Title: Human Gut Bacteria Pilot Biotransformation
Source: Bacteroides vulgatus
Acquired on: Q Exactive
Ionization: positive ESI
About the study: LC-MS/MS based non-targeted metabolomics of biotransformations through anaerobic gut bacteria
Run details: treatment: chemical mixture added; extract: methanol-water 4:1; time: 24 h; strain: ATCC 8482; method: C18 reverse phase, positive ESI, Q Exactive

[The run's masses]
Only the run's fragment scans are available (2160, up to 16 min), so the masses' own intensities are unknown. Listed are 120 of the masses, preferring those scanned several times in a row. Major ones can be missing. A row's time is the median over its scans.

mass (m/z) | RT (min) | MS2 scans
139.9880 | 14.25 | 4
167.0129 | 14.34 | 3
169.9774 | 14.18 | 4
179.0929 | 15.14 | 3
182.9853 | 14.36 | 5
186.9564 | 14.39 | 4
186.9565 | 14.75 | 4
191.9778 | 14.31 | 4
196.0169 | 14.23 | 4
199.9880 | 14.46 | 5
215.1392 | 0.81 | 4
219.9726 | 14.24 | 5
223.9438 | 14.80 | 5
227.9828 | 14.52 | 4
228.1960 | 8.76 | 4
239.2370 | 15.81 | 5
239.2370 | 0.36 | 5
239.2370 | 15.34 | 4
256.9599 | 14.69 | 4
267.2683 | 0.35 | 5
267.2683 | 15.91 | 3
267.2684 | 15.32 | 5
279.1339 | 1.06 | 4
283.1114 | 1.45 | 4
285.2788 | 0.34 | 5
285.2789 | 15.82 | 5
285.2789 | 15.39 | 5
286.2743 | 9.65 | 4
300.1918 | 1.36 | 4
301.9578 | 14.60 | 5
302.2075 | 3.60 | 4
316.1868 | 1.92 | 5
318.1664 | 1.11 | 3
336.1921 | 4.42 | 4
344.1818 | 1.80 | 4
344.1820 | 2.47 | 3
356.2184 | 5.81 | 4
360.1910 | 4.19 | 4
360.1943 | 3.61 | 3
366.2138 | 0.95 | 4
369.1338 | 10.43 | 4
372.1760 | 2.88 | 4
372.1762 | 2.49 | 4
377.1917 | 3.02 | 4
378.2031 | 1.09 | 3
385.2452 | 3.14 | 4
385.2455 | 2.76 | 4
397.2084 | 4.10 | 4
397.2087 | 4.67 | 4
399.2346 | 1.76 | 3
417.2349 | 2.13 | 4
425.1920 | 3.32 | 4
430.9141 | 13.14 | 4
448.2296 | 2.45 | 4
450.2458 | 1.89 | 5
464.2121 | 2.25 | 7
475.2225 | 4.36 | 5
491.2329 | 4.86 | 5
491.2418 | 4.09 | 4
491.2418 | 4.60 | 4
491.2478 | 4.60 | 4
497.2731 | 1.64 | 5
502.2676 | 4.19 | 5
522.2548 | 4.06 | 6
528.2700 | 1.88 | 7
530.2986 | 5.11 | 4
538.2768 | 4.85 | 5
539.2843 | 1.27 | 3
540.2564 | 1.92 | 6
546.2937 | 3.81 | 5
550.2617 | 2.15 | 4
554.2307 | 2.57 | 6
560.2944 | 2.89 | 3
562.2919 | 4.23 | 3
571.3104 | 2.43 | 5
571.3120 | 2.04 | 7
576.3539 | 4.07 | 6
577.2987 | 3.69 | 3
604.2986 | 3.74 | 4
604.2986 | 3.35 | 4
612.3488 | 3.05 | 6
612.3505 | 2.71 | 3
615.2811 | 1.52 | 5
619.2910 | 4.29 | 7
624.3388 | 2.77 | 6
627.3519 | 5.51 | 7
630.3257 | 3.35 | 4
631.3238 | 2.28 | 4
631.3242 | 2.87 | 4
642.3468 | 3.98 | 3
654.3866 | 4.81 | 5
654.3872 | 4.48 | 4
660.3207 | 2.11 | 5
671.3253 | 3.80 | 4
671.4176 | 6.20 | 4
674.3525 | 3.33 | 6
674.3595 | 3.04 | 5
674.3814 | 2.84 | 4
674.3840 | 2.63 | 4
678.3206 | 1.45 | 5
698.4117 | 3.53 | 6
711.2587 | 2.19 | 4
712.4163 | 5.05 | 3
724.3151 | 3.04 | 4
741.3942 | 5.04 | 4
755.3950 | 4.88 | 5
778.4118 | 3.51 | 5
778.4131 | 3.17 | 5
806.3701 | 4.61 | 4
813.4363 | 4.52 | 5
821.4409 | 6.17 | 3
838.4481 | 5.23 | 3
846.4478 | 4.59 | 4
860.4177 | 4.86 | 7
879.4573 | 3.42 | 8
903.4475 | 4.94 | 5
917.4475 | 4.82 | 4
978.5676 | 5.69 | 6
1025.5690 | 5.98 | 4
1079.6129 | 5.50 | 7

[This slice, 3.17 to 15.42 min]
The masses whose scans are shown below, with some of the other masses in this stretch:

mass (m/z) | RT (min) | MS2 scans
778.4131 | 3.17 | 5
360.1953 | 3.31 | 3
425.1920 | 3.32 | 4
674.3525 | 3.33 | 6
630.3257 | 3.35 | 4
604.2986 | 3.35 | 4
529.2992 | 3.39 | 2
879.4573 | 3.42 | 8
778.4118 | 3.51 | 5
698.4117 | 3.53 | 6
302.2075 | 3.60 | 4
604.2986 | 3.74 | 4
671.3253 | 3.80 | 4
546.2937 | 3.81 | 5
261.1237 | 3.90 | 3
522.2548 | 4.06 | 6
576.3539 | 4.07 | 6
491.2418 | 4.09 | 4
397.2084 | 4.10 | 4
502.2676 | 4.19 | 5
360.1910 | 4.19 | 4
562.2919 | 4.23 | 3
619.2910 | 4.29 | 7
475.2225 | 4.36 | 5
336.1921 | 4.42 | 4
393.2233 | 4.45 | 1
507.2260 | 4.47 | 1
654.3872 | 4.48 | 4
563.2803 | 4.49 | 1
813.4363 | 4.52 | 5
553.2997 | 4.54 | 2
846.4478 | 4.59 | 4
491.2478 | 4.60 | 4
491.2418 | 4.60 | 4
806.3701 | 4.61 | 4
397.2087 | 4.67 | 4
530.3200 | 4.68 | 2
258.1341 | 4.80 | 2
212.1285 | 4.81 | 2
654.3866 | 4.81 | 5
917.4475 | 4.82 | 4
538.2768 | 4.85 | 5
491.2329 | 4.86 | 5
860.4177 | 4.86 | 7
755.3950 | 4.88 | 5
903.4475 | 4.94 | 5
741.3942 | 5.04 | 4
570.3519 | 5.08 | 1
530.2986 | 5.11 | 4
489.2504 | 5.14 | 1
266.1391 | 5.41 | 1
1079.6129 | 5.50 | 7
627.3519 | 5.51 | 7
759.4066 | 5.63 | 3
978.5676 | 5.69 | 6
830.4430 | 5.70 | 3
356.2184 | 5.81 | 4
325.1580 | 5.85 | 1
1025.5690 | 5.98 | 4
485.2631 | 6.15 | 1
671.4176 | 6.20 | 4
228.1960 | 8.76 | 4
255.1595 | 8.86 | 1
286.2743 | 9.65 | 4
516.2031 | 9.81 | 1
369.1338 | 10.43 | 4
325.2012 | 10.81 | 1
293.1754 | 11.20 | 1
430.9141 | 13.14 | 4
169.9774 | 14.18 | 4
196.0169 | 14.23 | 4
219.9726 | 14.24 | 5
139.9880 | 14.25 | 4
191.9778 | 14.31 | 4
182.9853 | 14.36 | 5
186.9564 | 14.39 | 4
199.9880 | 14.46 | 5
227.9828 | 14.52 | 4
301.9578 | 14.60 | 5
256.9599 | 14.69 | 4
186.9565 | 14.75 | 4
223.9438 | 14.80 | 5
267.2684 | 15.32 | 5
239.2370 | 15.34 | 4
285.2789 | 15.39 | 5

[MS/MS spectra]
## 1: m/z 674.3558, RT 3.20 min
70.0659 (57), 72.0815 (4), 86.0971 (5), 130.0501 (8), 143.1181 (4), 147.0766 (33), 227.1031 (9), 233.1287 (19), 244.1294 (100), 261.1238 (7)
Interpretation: Small ions: 147.0766 C5H11N2O3+, 130.0501 C5H8NO3+. No confident formula. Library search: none.

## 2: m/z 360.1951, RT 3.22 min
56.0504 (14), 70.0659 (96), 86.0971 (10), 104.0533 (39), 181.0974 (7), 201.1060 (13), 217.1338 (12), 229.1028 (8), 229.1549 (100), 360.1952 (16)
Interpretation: Likely formula C16H29N3O4S ([M+H]+, ion C16H30N3O4S+). Likely class: Carboxylic acids and derivatives.
Possible structures for C16H29N3O4S [M+H]+ (probability): Met-Pro-Leu, CSCCC(N)C(=O)N1CCCC1C(=O)NC(CC(C)C)C(=O)O (0.20); Met-Pro-Ile, CCC(C)C(NC(=O)C1CCCN1C(=O)C(N)CCSC)C(=O)O (0.17); none of these (0.63)

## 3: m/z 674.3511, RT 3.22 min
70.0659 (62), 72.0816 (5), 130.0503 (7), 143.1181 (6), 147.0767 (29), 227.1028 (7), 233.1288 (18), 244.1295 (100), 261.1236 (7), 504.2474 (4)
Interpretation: [M+H]+ of C32H47N7O9; a weak lead is CC(N)C(=O)NC(C(=O)N1CCCC1C(=O)NC(Cc1ccc(O)cc1)C(=O)N1CCCC1C(=O)NC(CCC(N)=O)C(=O)O)C(C)C or something close to it.

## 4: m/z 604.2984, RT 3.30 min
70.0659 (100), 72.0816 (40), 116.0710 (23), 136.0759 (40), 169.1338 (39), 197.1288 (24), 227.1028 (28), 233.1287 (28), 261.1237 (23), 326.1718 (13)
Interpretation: [M+H]+ of C29H41N5O9; probably beta-casochemotide-1, CC(C)C(NC(=O)C1CCCN1C(=O)C(N)Cc1ccc(O)cc1)C(=O)NC(CCC(=O)O)C(=O)N1CCCC1C(=O)O or a near isomer. Likely class: Polypeptides.

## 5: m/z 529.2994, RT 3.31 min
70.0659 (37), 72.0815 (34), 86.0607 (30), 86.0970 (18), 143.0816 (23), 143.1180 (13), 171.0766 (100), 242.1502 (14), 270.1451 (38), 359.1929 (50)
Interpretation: Assigned product ions: 359.1929 C15H27N4O6+, 270.1451 C12H20N3O4+, 171.0766 C7H11N2O3+, 70.0659 C4H8N+. Likely formula C23H40N6O8 ([M+H]+, ion C23H41N6O8+).

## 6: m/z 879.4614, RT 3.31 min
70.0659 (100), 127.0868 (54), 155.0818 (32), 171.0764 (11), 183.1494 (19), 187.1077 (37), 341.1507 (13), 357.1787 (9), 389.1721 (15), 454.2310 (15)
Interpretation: Assigned product ions: 187.1077 C8H15N2O3+, 155.0818 C7H11N2O2+, 127.0868 C6H11N2O+, 70.0659 C4H8N+. Best ion formula, uncertain: C39H63N10O13+.

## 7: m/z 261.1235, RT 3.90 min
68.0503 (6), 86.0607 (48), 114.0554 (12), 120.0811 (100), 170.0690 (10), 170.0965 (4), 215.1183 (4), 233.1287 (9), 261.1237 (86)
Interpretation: Assigned ions: 120.0811 C8H10N+, 114.0554 C5H8NO2+, 86.0607 C4H8NO+, 68.0503 C4H6N+. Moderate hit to cyclo(-L-Phe-D-6-Hyp), c1ccccc1CC1NC(=O)C2(O)CCCN2C1=O; C14H16N2O3 as [M+H]+. The formula is firmer than the structure. Ambiguous: cyclo(Phe-4-Hyp) (O=C1NC(Cc2ccccc2)C(=O)N2CC(O)CC12) fits too. Belongs to Organic acids and derivatives / Carboxylic acids and derivatives.

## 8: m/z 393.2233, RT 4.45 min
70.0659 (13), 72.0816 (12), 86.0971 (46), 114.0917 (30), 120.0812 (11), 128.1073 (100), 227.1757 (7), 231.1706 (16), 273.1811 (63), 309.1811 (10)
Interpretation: Peaks explained: 273.1811 C13H25N2O4+, 128.1073 C7H14NO+, 114.0917 C6H12NO+, 86.0971 C5H12N+. Best ion formula, uncertain: C17H33N2O8+. Likely class: Carboxylic acids and derivatives.

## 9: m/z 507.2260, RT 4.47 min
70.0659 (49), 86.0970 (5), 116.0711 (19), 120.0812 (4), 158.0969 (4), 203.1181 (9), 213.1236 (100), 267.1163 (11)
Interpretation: Peaks explained: 213.1236 C10H17N2O3+, 116.0711 C5H10NO2+, 70.0659 C4H8N+. The ion is C24H35N4O6S+. Likely class: Polypeptides.

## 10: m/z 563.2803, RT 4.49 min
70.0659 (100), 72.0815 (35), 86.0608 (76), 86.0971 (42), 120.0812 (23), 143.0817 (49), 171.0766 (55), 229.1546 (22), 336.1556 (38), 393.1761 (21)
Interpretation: Small ions: 171.0766 C7H11N2O3+, 143.0817 C6H11N2O2+, 86.0971 C5H12N+, 86.0608 C4H8NO+, 72.0815 C4H10N+. No confident formula. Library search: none.

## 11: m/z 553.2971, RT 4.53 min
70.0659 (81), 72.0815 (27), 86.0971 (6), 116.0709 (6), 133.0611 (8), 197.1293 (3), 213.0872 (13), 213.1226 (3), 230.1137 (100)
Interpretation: Assigned ions: 230.1137 C9H16N3O4+, 70.0659 C4H8N+. The ion is C25H41N6O8+.

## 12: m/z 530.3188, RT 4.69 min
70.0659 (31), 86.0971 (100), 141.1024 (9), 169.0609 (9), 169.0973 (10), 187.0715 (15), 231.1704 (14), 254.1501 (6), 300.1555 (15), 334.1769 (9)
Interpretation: Assigned product ions: 86.0971 C5H12N+, 70.0659 C4H8N+. Likely formula C24H43N5O8 ([M+H]+, ion C24H44N5O8+).

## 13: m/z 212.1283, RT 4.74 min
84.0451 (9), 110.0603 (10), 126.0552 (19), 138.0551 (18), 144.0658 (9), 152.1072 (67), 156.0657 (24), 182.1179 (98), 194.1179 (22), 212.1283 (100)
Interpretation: The ion is C11H18NO3+.

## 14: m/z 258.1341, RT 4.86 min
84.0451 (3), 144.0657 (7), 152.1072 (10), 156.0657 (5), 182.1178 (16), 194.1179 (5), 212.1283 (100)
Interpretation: Assigned ions: 212.1283 C11H18NO3+, 182.1178 C10H16NO2+, 152.1072 C9H14NO+. Likely formula C12H19NO5 ([M+H]+, ion C12H20NO5+).

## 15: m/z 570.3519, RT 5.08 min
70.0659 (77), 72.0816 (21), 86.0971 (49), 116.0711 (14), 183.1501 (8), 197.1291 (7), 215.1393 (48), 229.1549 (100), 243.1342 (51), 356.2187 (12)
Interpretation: Likely formula C27H47N5O8 ([M+H]+, ion C27H48N5O8+).

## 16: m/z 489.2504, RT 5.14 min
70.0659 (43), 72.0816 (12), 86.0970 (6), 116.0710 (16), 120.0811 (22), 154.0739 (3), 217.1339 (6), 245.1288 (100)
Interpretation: The ion is C28H33N4O4+. Likely class: Carboxylic acids and derivatives.

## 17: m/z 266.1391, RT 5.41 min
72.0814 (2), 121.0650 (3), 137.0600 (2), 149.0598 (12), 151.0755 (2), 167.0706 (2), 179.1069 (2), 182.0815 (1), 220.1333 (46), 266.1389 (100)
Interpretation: The ion is C14H20NO4+. Likely class: Carboxylic acids and derivatives.

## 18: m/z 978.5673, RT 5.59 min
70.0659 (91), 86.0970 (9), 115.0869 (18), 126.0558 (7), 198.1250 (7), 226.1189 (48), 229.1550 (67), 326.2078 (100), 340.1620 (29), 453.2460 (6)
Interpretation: Best ion formula, uncertain: C45H76N11O13+.

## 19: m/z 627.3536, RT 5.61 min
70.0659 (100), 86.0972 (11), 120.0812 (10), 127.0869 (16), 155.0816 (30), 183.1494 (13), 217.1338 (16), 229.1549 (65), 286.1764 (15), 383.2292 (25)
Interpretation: [M+H]+ of C32H46N6O7; probably Isoleucine, L-prolyl-phenylalanyl-prolylglycyl-prolyl-, CCC(C)C(NC(=O)C1CCCN1C(=O)CNC(=O)C1CCCN1C(=O)C(Cc1ccccc1)NC(=O)C1CCCN1)C(=O)O or a near isomer. Likely class: Polypeptides.

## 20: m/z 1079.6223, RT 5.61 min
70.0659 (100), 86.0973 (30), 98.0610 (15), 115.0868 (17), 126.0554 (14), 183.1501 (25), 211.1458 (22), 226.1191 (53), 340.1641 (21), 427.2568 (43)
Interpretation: Small ions: 126.0554 C6H8NO2+, 115.0868 C5H11N2O+. No confident formula. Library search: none.

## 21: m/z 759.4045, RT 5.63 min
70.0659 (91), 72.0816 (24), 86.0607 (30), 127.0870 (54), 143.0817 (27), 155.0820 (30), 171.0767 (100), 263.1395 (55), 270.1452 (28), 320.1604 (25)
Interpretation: Small ions: 171.0767 C7H11N2O3+, 155.0820 C7H11N2O2+, 143.0817 C6H11N2O2+, 127.0870 C6H11N2O+, 86.0607 C4H8NO+. No confident formula. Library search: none.

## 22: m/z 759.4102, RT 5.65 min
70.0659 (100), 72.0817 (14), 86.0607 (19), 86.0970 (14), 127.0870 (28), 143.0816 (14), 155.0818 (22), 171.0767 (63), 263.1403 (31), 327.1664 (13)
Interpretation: Small ions: 171.0767 C7H11N2O3+, 155.0818 C7H11N2O2+, 127.0870 C6H11N2O+, 86.0970 C5H12N+, 86.0607 C4H8NO+. No confident formula. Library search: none.

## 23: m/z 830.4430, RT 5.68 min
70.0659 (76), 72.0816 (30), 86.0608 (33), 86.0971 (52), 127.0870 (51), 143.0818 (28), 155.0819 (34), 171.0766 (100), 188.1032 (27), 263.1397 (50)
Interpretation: Likely formula C39H59N9O11 ([M+H]+, ion C39H60N9O11+).

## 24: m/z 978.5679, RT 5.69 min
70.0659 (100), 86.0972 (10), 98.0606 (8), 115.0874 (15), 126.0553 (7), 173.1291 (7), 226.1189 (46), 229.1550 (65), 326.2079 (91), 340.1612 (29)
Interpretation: Assigned ions: 326.2079 C16H28N3O4+, 229.1550 C11H21N2O3+, 226.1189 C10H16N3O3+, 115.0874 C5H11N2O+, 86.0972 C5H12N+, 70.0659 C4H8N+. Best ion formula, uncertain: C45H76N11O13+.

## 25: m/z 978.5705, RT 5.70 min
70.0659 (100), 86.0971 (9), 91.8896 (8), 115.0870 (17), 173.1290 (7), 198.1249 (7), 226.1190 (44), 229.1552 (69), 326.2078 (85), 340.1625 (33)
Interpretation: Small ions: 173.1290 C8H17N2O2+, 115.0870 C5H11N2O+, 86.0971 C5H12N+. No confident formula. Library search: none.

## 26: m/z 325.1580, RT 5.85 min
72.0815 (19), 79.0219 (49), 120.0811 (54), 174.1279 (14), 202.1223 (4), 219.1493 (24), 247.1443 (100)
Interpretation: Formula candidates: C16H25N2O3S+, score 0.70. If right, neutral C16H24N2O3S, [M+H]+. Assuming C16H25N2O3S+: assigned product ions: 247.1443 C14H19N2O2+, 219.1493 C13H19N2O+, 174.1279 C12H16N+, 120.0811 C8H10N+, 79.0219 C2H7OS+, 72.0815 C4H10N+. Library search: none.

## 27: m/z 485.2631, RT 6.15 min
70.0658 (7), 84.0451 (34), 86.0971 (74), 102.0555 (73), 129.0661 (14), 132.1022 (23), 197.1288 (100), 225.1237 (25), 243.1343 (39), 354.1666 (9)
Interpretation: Likely formula C22H36N4O8 ([M+H]+, ion C22H37N4O8+). Likely class: Polypeptides.

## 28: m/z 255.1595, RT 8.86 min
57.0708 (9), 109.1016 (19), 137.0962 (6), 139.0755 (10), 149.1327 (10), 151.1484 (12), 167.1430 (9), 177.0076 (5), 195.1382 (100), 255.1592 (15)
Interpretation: The ion is C14H23O4+.

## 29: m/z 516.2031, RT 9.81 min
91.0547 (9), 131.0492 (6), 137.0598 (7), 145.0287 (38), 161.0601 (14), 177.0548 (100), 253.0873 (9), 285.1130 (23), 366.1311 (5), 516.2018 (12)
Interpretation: The ion is C30H30NO7+.

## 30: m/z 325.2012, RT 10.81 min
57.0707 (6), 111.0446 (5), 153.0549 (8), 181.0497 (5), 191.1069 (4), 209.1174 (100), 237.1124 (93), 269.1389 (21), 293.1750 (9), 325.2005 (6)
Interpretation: Best ion formula, uncertain: C18H29O5+.

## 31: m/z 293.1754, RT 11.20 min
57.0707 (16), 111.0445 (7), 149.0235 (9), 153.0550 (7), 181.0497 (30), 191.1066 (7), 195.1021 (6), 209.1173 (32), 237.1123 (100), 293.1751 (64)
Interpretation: The ion is C17H25O4+.

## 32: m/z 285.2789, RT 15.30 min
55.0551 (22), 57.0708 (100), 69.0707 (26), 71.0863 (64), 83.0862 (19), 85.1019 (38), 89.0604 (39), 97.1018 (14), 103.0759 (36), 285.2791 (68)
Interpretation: The ion is C18H37O2+. Likely class: Fatty Acyls.

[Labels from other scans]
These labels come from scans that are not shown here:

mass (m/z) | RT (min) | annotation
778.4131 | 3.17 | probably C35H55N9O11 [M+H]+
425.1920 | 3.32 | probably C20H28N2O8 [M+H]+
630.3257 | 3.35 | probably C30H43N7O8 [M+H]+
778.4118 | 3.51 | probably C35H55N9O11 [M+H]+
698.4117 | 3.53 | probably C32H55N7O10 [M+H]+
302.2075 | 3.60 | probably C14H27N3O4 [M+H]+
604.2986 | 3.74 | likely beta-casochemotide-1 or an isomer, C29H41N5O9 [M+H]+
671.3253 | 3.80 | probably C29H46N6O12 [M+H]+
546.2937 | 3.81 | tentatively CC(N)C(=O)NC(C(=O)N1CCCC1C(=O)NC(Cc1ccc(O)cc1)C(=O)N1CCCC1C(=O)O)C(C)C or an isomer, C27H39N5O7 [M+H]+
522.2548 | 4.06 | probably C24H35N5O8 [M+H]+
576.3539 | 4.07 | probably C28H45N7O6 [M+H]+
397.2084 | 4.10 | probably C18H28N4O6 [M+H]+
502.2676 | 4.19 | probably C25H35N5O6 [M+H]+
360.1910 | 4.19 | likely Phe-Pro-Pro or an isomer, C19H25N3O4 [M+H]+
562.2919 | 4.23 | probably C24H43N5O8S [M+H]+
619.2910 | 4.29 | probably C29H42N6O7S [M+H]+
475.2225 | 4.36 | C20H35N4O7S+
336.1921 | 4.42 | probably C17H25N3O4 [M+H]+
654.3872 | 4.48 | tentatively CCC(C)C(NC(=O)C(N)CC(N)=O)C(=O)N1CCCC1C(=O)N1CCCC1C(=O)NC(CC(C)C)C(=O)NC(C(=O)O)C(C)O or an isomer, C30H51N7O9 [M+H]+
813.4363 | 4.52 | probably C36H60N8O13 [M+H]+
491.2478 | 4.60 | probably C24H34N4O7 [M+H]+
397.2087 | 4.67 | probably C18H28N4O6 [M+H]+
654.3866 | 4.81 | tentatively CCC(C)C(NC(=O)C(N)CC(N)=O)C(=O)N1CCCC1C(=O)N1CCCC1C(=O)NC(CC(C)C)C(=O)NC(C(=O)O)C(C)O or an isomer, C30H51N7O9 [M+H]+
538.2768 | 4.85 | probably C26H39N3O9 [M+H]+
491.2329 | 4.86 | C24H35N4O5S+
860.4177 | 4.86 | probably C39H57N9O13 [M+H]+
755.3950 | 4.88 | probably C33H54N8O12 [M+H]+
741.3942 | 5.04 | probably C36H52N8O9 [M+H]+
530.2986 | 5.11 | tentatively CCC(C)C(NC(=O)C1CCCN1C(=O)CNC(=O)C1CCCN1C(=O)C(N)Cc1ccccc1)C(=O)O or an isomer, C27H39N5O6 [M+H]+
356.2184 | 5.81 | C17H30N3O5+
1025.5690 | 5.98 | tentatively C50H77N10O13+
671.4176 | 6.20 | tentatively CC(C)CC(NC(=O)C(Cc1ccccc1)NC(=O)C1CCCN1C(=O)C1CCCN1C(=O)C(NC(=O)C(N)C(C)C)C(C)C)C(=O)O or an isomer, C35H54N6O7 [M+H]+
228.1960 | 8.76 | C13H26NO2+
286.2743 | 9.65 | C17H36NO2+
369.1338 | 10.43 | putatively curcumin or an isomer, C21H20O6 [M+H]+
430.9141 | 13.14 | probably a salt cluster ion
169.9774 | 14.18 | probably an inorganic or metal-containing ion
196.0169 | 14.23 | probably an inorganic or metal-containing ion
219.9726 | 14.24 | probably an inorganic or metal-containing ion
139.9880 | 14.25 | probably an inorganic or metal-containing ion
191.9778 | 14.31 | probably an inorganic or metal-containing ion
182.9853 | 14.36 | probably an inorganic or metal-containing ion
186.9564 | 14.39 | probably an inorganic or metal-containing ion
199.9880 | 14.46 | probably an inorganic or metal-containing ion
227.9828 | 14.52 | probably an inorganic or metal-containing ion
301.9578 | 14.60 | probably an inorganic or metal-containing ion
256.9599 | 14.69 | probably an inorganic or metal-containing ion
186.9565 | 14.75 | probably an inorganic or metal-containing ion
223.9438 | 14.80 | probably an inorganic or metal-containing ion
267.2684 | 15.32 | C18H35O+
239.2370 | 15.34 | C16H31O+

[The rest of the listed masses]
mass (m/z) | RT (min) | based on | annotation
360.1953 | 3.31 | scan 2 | probably C16H29N3O4S [M+H]+
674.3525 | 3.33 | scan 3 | tentatively CC(N)C(=O)NC(C(=O)N1CCCC1C(=O)NC(Cc1ccc(O)cc1)C(=O)N1CCCC1C(=O)NC(CCC(N)=O)C(=O)O)C(C)C or an isomer, C32H47N7O9 [M+H]+
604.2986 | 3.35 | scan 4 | likely beta-casochemotide-1 or an isomer, C29H41N5O9 [M+H]+
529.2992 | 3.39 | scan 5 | probably C23H40N6O8 [M+H]+
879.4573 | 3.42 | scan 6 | tentatively C39H63N10O13+
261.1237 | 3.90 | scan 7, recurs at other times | tentatively cyclo(-L-Phe-D-6-Hyp) or an isomer, C14H16N2O3 [M+H]+ (perhaps background, or a peak's tail)
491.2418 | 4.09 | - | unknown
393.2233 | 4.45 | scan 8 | tentatively C17H33N2O8+
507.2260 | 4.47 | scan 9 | C24H35N4O6S+
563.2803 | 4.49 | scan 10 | unknown
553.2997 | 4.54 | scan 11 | C25H41N6O8+
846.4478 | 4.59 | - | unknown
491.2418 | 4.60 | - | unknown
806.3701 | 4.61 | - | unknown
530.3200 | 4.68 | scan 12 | probably C24H43N5O8 [M+H]+
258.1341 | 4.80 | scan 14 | probably C12H19NO5 [M+H]+
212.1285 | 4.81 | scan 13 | C11H18NO3+
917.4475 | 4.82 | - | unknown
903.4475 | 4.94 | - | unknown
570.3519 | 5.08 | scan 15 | probably C27H47N5O8 [M+H]+
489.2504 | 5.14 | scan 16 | C28H33N4O4+
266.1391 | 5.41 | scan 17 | C14H20NO4+
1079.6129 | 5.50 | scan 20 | unknown
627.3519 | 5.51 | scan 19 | likely Isoleucine, L-prolyl-phenylalanyl-prolylglycyl-prolyl- or an isomer, C32H46N6O7 [M+H]+
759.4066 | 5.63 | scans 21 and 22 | unknown
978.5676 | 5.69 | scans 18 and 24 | tentatively C45H76N11O13+
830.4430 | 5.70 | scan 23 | probably C39H59N9O11 [M+H]+
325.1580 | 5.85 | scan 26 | unknown
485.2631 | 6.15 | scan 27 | probably C22H36N4O8 [M+H]+
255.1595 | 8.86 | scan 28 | C14H23O4+
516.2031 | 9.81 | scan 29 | C30H30NO7+
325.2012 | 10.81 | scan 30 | tentatively C18H29O5+
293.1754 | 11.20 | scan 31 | C17H25O4+
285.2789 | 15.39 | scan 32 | C18H37O2+